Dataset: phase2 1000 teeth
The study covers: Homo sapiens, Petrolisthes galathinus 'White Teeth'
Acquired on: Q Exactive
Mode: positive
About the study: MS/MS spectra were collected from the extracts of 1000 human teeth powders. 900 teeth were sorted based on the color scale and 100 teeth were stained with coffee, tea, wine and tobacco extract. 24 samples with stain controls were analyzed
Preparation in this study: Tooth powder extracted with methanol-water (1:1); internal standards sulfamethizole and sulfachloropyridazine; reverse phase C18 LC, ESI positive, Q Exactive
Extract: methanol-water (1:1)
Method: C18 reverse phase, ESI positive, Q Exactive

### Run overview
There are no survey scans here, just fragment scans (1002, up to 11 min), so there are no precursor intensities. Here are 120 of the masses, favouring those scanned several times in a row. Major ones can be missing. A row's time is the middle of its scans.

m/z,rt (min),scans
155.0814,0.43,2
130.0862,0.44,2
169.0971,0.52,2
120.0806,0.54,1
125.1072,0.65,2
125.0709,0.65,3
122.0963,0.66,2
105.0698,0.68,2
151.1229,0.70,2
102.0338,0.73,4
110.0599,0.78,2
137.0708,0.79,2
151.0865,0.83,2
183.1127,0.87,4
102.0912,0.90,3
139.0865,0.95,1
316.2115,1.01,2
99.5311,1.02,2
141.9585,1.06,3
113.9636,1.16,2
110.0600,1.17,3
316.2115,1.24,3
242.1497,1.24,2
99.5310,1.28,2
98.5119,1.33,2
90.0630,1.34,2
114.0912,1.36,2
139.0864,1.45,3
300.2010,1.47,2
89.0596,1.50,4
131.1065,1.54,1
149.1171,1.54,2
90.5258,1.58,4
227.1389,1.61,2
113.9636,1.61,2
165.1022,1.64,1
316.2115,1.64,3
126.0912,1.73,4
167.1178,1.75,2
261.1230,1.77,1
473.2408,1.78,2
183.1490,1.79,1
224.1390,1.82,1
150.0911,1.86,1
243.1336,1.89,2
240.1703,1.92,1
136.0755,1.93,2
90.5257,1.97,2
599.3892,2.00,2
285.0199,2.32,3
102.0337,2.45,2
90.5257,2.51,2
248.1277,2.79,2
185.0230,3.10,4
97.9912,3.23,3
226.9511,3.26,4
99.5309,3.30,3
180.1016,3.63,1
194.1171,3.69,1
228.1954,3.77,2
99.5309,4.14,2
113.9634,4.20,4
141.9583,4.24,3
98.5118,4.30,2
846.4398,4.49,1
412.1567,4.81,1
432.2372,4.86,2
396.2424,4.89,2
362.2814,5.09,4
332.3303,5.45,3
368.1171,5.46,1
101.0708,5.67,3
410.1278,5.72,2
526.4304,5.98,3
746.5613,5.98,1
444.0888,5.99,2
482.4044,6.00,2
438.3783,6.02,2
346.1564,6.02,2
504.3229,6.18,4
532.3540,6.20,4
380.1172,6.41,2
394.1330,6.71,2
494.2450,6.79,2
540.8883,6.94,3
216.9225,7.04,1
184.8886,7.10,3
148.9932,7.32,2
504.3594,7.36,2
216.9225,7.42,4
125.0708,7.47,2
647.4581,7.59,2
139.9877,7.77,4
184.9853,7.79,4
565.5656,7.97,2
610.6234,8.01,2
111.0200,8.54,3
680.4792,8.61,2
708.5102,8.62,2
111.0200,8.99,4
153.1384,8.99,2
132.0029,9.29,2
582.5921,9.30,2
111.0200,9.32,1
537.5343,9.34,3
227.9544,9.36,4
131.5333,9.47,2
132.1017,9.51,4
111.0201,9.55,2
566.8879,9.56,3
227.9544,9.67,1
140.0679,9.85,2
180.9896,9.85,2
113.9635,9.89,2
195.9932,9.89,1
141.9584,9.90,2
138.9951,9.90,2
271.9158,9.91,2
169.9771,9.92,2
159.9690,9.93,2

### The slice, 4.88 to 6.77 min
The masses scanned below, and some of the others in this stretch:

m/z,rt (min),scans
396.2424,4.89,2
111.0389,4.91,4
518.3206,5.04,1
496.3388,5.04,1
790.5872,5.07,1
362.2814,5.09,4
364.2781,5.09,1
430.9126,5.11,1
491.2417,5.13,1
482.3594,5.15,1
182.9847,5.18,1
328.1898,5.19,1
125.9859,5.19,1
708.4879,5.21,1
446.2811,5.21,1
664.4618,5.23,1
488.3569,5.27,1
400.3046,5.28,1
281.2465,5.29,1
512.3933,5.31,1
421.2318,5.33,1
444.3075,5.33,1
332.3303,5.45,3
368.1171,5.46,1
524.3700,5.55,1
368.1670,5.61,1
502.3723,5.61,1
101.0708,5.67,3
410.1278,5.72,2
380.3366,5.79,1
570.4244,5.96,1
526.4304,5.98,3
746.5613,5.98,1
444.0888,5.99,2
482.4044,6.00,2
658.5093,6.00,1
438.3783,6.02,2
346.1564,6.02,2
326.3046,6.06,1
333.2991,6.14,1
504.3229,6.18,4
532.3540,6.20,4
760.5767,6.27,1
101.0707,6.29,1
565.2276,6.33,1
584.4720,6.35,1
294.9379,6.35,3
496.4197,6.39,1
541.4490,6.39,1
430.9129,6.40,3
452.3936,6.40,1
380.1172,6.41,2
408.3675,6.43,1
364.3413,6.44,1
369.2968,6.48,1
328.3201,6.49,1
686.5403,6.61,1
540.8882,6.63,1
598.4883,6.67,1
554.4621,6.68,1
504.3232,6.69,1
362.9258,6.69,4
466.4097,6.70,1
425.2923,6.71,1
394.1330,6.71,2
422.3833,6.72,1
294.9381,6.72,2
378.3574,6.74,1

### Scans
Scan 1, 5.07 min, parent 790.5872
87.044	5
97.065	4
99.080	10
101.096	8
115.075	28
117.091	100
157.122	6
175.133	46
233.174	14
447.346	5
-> [M+NH4]+ of C39H80O14, probably CC(O)COC(C)COC(C)COC(C)COC(C)COC(C)COC(C)COC(C)COC(C)COC(C)COC(C)COC(C)COC(C)CO. Likely class: Organooxygen compounds.
Structure candidates for C39H80O14 [M+NH4]+, most likely first:
- 76% CC(O)COC(C)COC(C)COC(C)COC(C)COC(C)COC(C)COC(C)COC(C)COC(C)COC(C)COC(C)COC(C)CO
- 24% not listed
Peaks:
- 87.044 = C4H7O2+
- 97.065 = C6H9O+
- 99.080 = C6H11O+
- 101.096 = C6H13O+
- 115.075 = C6H11O2+
- 117.091 = C6H13O2+
- 157.122 = C9H17O2+
- 175.133 = C9H19O3+
- 233.174 = C12H25O4+

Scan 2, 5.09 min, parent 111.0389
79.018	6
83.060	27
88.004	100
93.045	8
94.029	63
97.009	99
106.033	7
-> Unassigned.

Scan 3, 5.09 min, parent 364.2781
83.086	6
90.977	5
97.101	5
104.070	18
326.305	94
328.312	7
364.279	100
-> Low-mass fragments fit 104.070 C4H10NO2+, 97.101 C7H13+, 83.086 C6H11+.

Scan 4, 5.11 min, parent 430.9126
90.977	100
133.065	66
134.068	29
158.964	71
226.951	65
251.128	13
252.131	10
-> Reads as salt cluster ion.

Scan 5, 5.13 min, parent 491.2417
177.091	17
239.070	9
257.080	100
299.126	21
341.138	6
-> Ion C30H35O6+, likely [M+H]+ of C30H34O6; structure open.
Peaks:
- 177.091 = C11H13O2+
- 239.070 = C15H11O3+
- 257.080 = C15H13O4+
- 299.126 = C18H19O4+ (loss of C12H16O2)
- 341.138 = C20H21O5+ (loss of C10H14O)

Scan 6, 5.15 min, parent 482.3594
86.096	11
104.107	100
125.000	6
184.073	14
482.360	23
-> Probably LPC O-16:0, C24H52NO6P, as [M+H]+.
Peaks:
- 86.096 = C5H12N+
- 104.107 = C5H14NO+
- 125.000 = C2H6O4P+
- 184.073 = C5H15NO4P+
- 482.360 = precursor

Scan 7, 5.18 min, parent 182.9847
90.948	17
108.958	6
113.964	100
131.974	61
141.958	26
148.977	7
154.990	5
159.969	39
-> Reads as inorganic or metal-containing ion.

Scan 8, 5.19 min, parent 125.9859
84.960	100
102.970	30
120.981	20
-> Probably not a sample metabolite as such: calcium adduct ion, CaC3H4NO2+.

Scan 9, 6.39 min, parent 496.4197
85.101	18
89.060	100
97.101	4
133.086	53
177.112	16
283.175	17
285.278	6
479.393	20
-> [M+NH4]+ of C26H54O7; a weak lead is 3,6,9,12,15,18-Hexaoxadotriacontan-1-ol, CCCCCCCCCCCCCCOCCOCCOCCOCCOCCOCCO or something close to it. Likely class: Organooxygen compounds.
Peaks:
- 85.101 = C6H13+
- 97.101 = C7H13+
- 283.175 = C12H27O7+
- 479.393 = C26H55O7+ (loss of NH3)

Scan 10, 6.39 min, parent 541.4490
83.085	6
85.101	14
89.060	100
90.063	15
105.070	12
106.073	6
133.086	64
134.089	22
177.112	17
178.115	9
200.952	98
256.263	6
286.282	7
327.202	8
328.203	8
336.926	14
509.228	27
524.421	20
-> Tentative composition C28H62NO8+. What was isolated is the M+1 isotope of that ion.

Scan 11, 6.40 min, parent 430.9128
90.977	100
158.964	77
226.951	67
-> Reads as salt cluster ion.

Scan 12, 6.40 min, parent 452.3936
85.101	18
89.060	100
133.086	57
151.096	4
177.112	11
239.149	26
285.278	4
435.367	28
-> Likely CCCCCCCCCCCCCCOCCOCCOCCOCCOCCO or a close isomer (C24H50O6, [M+NH4]+). Likely class: Organooxygen compounds.
Peaks:
- 85.101 = C6H13+
- 151.096 = C6H15O4+
- 239.149 = C10H23O6+
- 435.367 = C24H51O6+ (loss of NH3)

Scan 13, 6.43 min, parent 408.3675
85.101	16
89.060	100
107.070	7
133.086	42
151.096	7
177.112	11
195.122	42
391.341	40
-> [M+NH4]+ of C22H46O5; a weak lead is 2-[2-[2-(2-tetradecoxyethoxy)ethoxy]ethoxy]ethanol, CCCCCCCCCCCCCCOCCOCCOCCOCCO or something close to it. Likely class: Organooxygen compounds.
Peaks:
- 85.101 = C6H13+
- 107.070 = C4H11O3+
- 151.096 = C6H15O4+
- 195.122 = C8H19O5+
- 391.341 = C22H47O5+ (loss of NH3)

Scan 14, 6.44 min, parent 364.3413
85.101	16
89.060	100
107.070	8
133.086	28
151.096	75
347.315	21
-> [M+NH4]+ of C20H42O4; a weak lead is 2-[2-(2-tetradecoxyethoxy)ethoxy]ethanol, CCCCCCCCCCCCCCOCCOCCOCCO or something close to it. Likely class: Organooxygen compounds.
Peaks:
- 85.101 = C6H13+
- 107.070 = C4H11O3+
- 151.096 = C6H15O4+
- 347.315 = C20H43O4+ (loss of NH3)

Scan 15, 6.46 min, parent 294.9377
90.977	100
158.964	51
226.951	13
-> Reads as salt cluster ion.

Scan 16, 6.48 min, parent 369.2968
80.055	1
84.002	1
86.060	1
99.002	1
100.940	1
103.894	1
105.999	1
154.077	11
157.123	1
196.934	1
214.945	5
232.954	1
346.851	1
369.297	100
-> Appears at about the same time as scan 14, and together they fit one molecule, C20H42O4, as [M+NH4]+ there and [M+Na]+ here. So this ion is probably C20H42NaO4+.

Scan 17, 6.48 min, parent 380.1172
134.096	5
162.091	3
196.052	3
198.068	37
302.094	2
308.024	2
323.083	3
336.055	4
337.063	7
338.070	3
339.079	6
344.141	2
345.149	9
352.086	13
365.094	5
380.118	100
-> Tentative formulas, best first: C20H24Cl2NO2+ 0.70. If right, neutral C20H23Cl2NO2, [M+H]+. Under C20H24Cl2NO2+: fragment formulas: 352.086 C18H20Cl2NO2+, 344.141 C20H23ClNO2+, 338.070 C17H18Cl2NO2+, 336.055 C17H16Cl2NO2+, 308.024 C15H12Cl2NO2+, 302.094 C17H17ClNO2+, 198.068 C10H13ClNO+, 196.052 C10H11ClNO+, 162.091 C10H12NO+, 134.096 C9H12N+. Neutral losses: C2H4 to 352.086.

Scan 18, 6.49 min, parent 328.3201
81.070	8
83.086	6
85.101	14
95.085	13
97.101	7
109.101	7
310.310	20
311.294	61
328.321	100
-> Likely NAE 18:0, CCCCCCCCCCCCCCCCCC(=O)NCCO or a close isomer (C20H41NO2, [M+H]+). Likely class: Organonitrogen compounds.
Peaks:
- 81.070 = C6H9+
- 83.086 = C6H11+
- 85.101 = C6H13+
- 95.085 = C7H11+
- 97.101 = C7H13+
- 109.101 = C8H13+
- 310.310 = C20H40NO+ (loss of H2O)
- 311.294 = C20H39O2+ (loss of NH3)
- 328.321 = precursor

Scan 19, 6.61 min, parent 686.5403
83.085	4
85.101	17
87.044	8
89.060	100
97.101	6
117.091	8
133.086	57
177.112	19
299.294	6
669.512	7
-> [M+NH4]+ of C35H72O11; a weak lead is CCCCCCCCCCCCCCCOCCOCCOCCOCCOCCOCCOCCOCCOCCOCCO or something close to it. Likely class: Organooxygen compounds.
Peaks:
- 83.085 = C6H11+
- 85.101 = C6H13+
- 87.044 = C4H7O2+
- 89.060 = C4H9O2+
- 97.101 = C7H13+
- 117.091 = C6H13O2+
- 133.086 = C6H13O3+
- 177.112 = C8H17O4+
- 299.294 = C19H39O2+
- 669.512 = C35H73O11+ (loss of NH3)

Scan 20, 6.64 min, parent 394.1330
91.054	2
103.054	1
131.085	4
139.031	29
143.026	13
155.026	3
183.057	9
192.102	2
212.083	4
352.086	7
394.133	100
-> Tentative formulas, best first: C21H26Cl2NO2+ 0.46. Neutral losses: C3H6 to 352.086. Low-mass fragments fit 131.085 C10H11+, 91.054 C7H7+.

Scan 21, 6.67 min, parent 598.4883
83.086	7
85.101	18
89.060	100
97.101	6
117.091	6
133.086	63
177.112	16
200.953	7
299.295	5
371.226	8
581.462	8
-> [M+NH4]+ of C31H64O9; a weak lead is CCCCCCCCCCCCCCCOCCOCCOCCOCCOCCOCCOCCOCCO or something close to it. Likely class: Organooxygen compounds.
Peaks:
- 83.086 = C6H11+
- 85.101 = C6H13+
- 97.101 = C7H13+
- 117.091 = C6H13O2+
- 299.295 = C19H39O2+
- 371.226 = C16H35O9+
- 581.462 = C31H65O9+ (loss of NH3)

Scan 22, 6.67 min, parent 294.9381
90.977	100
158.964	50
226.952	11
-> Reads as salt cluster ion.

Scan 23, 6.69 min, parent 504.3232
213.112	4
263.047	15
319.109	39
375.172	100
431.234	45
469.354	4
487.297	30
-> Tentatively CC(C)(C)c1cc2c(c(C(C)(C)C)c1)OP(=O)(O)Oc1c(cc(C(C)(C)C)cc1C(C)(C)C)C2 (C29H43O4P, [M+NH4]+).
Structure candidates for C29H43O4P [M+NH4]+, most likely first:
- 63% CC(C)(C)c1cc2c(c(C(C)(C)C)c1)OP(=O)(O)Oc1c(cc(C(C)(C)C)cc1C(C)(C)C)C2
- 37% not listed
Peaks:
- 263.047 = C13H12O4P+
- 319.109 = C17H20O4P+ (loss of C12H27N)
- 375.172 = C21H28O4P+ (loss of C8H19N)
- 431.234 = C25H36O4P+ (loss of C4H11N)
- 487.297 = C29H44O4P+ (loss of NH3)

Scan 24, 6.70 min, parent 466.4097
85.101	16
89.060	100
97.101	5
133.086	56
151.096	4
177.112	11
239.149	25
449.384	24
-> [M+NH4]+ of C25H52O6; a weak lead is CCCCCCCCCCCCCCCOCCOCCOCCOCCOCCO or something close to it. Likely class: Organooxygen compounds.
Peaks:
- 85.101 = C6H13+
- 97.101 = C7H13+
- 151.096 = C6H15O4+
- 239.149 = C10H23O6+
- 449.384 = C25H53O6+ (loss of NH3)

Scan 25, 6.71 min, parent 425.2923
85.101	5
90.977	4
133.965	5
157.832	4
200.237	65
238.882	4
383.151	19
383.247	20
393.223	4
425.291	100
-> Tentative formulas, best first: C30H37N2+ 0.11. Neutral losses: C3H6 to 383.247. Low-mass fragments fit 85.101 C6H13+.

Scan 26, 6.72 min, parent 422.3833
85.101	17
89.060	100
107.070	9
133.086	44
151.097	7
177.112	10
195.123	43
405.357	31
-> [M+NH4]+ of C23H48O5; a weak lead is 2-[2-[2-(2-pentadecoxyethoxy)ethoxy]ethoxy]ethanol, CCCCCCCCCCCCCCCOCCOCCOCCOCCO or something close to it. Likely class: Organooxygen compounds.
Peaks:
- 85.101 = C6H13+
- 107.070 = C4H11O3+
- 151.097 = C6H15O4+
- 195.123 = C8H19O5+
- 405.357 = C23H49O5+ (loss of NH3)

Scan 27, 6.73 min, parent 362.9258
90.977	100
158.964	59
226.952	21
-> Reads as salt cluster ion.

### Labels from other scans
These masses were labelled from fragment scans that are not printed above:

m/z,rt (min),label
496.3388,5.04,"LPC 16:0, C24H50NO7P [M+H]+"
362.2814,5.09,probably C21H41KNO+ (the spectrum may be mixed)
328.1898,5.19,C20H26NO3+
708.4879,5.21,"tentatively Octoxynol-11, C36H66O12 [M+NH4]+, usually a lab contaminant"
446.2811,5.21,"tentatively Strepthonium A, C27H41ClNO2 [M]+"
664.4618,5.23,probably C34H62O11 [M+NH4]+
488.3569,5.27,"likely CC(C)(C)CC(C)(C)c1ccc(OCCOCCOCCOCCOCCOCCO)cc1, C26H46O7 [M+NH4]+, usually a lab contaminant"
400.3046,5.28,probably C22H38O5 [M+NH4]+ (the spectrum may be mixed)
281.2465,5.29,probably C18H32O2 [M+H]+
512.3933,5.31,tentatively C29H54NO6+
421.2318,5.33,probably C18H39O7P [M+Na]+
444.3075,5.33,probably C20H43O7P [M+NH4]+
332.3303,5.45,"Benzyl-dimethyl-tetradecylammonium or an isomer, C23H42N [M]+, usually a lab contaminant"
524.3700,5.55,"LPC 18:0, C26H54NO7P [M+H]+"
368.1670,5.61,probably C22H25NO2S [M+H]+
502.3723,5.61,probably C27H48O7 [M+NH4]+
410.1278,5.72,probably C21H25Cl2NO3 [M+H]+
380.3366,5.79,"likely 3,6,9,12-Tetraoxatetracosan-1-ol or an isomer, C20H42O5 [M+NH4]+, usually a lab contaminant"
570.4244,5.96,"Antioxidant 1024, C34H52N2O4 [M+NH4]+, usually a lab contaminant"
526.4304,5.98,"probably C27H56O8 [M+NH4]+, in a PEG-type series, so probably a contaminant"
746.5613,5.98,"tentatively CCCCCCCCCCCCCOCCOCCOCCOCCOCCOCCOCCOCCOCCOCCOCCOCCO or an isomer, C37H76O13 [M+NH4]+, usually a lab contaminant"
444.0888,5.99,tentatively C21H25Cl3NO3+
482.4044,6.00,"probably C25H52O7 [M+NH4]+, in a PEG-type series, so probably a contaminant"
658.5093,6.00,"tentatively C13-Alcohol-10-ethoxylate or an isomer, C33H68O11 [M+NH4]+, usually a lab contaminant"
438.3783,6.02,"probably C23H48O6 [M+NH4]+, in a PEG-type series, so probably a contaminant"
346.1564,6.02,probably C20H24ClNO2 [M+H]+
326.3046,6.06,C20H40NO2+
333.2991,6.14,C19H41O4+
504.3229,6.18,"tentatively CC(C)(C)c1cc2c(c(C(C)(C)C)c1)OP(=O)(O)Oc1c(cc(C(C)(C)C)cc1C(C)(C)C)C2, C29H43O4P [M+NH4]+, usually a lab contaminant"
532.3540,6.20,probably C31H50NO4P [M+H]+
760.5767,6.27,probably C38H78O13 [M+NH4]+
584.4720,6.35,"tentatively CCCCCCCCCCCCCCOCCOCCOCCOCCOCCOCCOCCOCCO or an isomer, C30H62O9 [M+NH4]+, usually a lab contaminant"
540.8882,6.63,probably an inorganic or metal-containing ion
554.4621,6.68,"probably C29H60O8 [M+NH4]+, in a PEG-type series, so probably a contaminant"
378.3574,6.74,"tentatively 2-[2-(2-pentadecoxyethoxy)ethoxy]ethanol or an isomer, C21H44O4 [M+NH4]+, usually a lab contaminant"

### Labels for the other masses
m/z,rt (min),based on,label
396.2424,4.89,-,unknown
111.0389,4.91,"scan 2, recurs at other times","unknown (perhaps background, or a peak's tail)"
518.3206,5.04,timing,probably [M+Na]+ of the molecule that gives 496.3388 (LPC 16:0)
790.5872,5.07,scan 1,"likely CC(O)COC(C)COC(C)COC(C)COC(C)COC(C)COC(C)COC(C)COC(C)COC(C)COC(C)COC(C)COC(C)CO, C39H80O14 [M+NH4]+, usually a lab contaminant"
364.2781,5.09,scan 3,unknown
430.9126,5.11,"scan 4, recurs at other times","probably a salt cluster ion (perhaps background, or a peak's tail)"
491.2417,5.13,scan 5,probably C30H34O6 [M+H]+
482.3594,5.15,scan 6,"likely LPC O-16:0, C24H52NO6P [M+H]+"
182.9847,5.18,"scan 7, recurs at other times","probably an inorganic or metal-containing ion (perhaps background, or a peak's tail)"
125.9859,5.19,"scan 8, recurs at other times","probably a calcium adduct ion (perhaps background, or a peak's tail)"
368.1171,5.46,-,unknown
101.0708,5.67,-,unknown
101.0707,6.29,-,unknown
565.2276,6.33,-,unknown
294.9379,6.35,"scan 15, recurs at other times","probably a salt cluster ion (perhaps background, or a peak's tail)"
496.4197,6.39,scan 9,"tentatively 3,6,9,12,15,18-Hexaoxadotriacontan-1-ol or an isomer, C26H54O7 [M+NH4]+, usually a lab contaminant"
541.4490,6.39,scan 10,perhaps an isotope peak of C28H62NO8+
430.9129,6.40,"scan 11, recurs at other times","probably a salt cluster ion (perhaps background, or a peak's tail)"
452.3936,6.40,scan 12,"likely CCCCCCCCCCCCCCOCCOCCOCCOCCOCCO or an isomer, C24H50O6 [M+NH4]+, usually a lab contaminant"
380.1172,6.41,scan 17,unknown
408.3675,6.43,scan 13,"tentatively 2-[2-[2-(2-tetradecoxyethoxy)ethoxy]ethoxy]ethanol or an isomer, C22H46O5 [M+NH4]+, usually a lab contaminant"
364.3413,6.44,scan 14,"tentatively 2-[2-(2-tetradecoxyethoxy)ethoxy]ethanol or an isomer, C20H42O4 [M+NH4]+, usually a lab contaminant"
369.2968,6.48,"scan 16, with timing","probably [M+Na]+ of the molecule that gives 364.3413 (tentatively 2-[2-(2-tetradecoxyethoxy)ethoxy]ethanol or an isomer), usually a lab contaminant"
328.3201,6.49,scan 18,"likely NAE 18:0 or an isomer, C20H41NO2 [M+H]+"
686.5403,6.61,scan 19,"tentatively CCCCCCCCCCCCCCCOCCOCCOCCOCCOCCOCCOCCOCCOCCOCCO or an isomer, C35H72O11 [M+NH4]+, usually a lab contaminant"
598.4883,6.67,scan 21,"tentatively CCCCCCCCCCCCCCCOCCOCCOCCOCCOCCOCCOCCOCCO or an isomer, C31H64O9 [M+NH4]+, usually a lab contaminant"
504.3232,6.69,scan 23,"tentatively CC(C)(C)c1cc2c(c(C(C)(C)C)c1)OP(=O)(O)Oc1c(cc(C(C)(C)C)cc1C(C)(C)C)C2, C29H43O4P [M+NH4]+, usually a lab contaminant"
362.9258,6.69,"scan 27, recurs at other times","probably a salt cluster ion (perhaps background, or a peak's tail)"
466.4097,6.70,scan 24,"tentatively CCCCCCCCCCCCCCCOCCOCCOCCOCCOCCO or an isomer, C25H52O6 [M+NH4]+, usually a lab contaminant"
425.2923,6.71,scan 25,unknown
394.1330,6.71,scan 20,unknown
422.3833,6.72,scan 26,"tentatively 2-[2-[2-(2-pentadecoxyethoxy)ethoxy]ethoxy]ethanol or an isomer, C23H48O5 [M+NH4]+, usually a lab contaminant"
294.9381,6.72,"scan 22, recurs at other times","probably a salt cluster ion (perhaps background, or a peak's tail)"

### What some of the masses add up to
- At 5.04 min, 2 masses probably come from one molecule, LPC 16:0 (C24H50NO7P): 496.3388 [M+H]+ and 518.3206 [M+Na]+.
- At 6.44 min, 2 masses probably come from one molecule, tentatively 2-[2-(2-tetradecoxyethoxy)ethoxy]ethanol or an isomer (C20H42O4), usually a lab contaminant: 364.3413 [M+NH4]+ and 369.2968 [M+Na]+.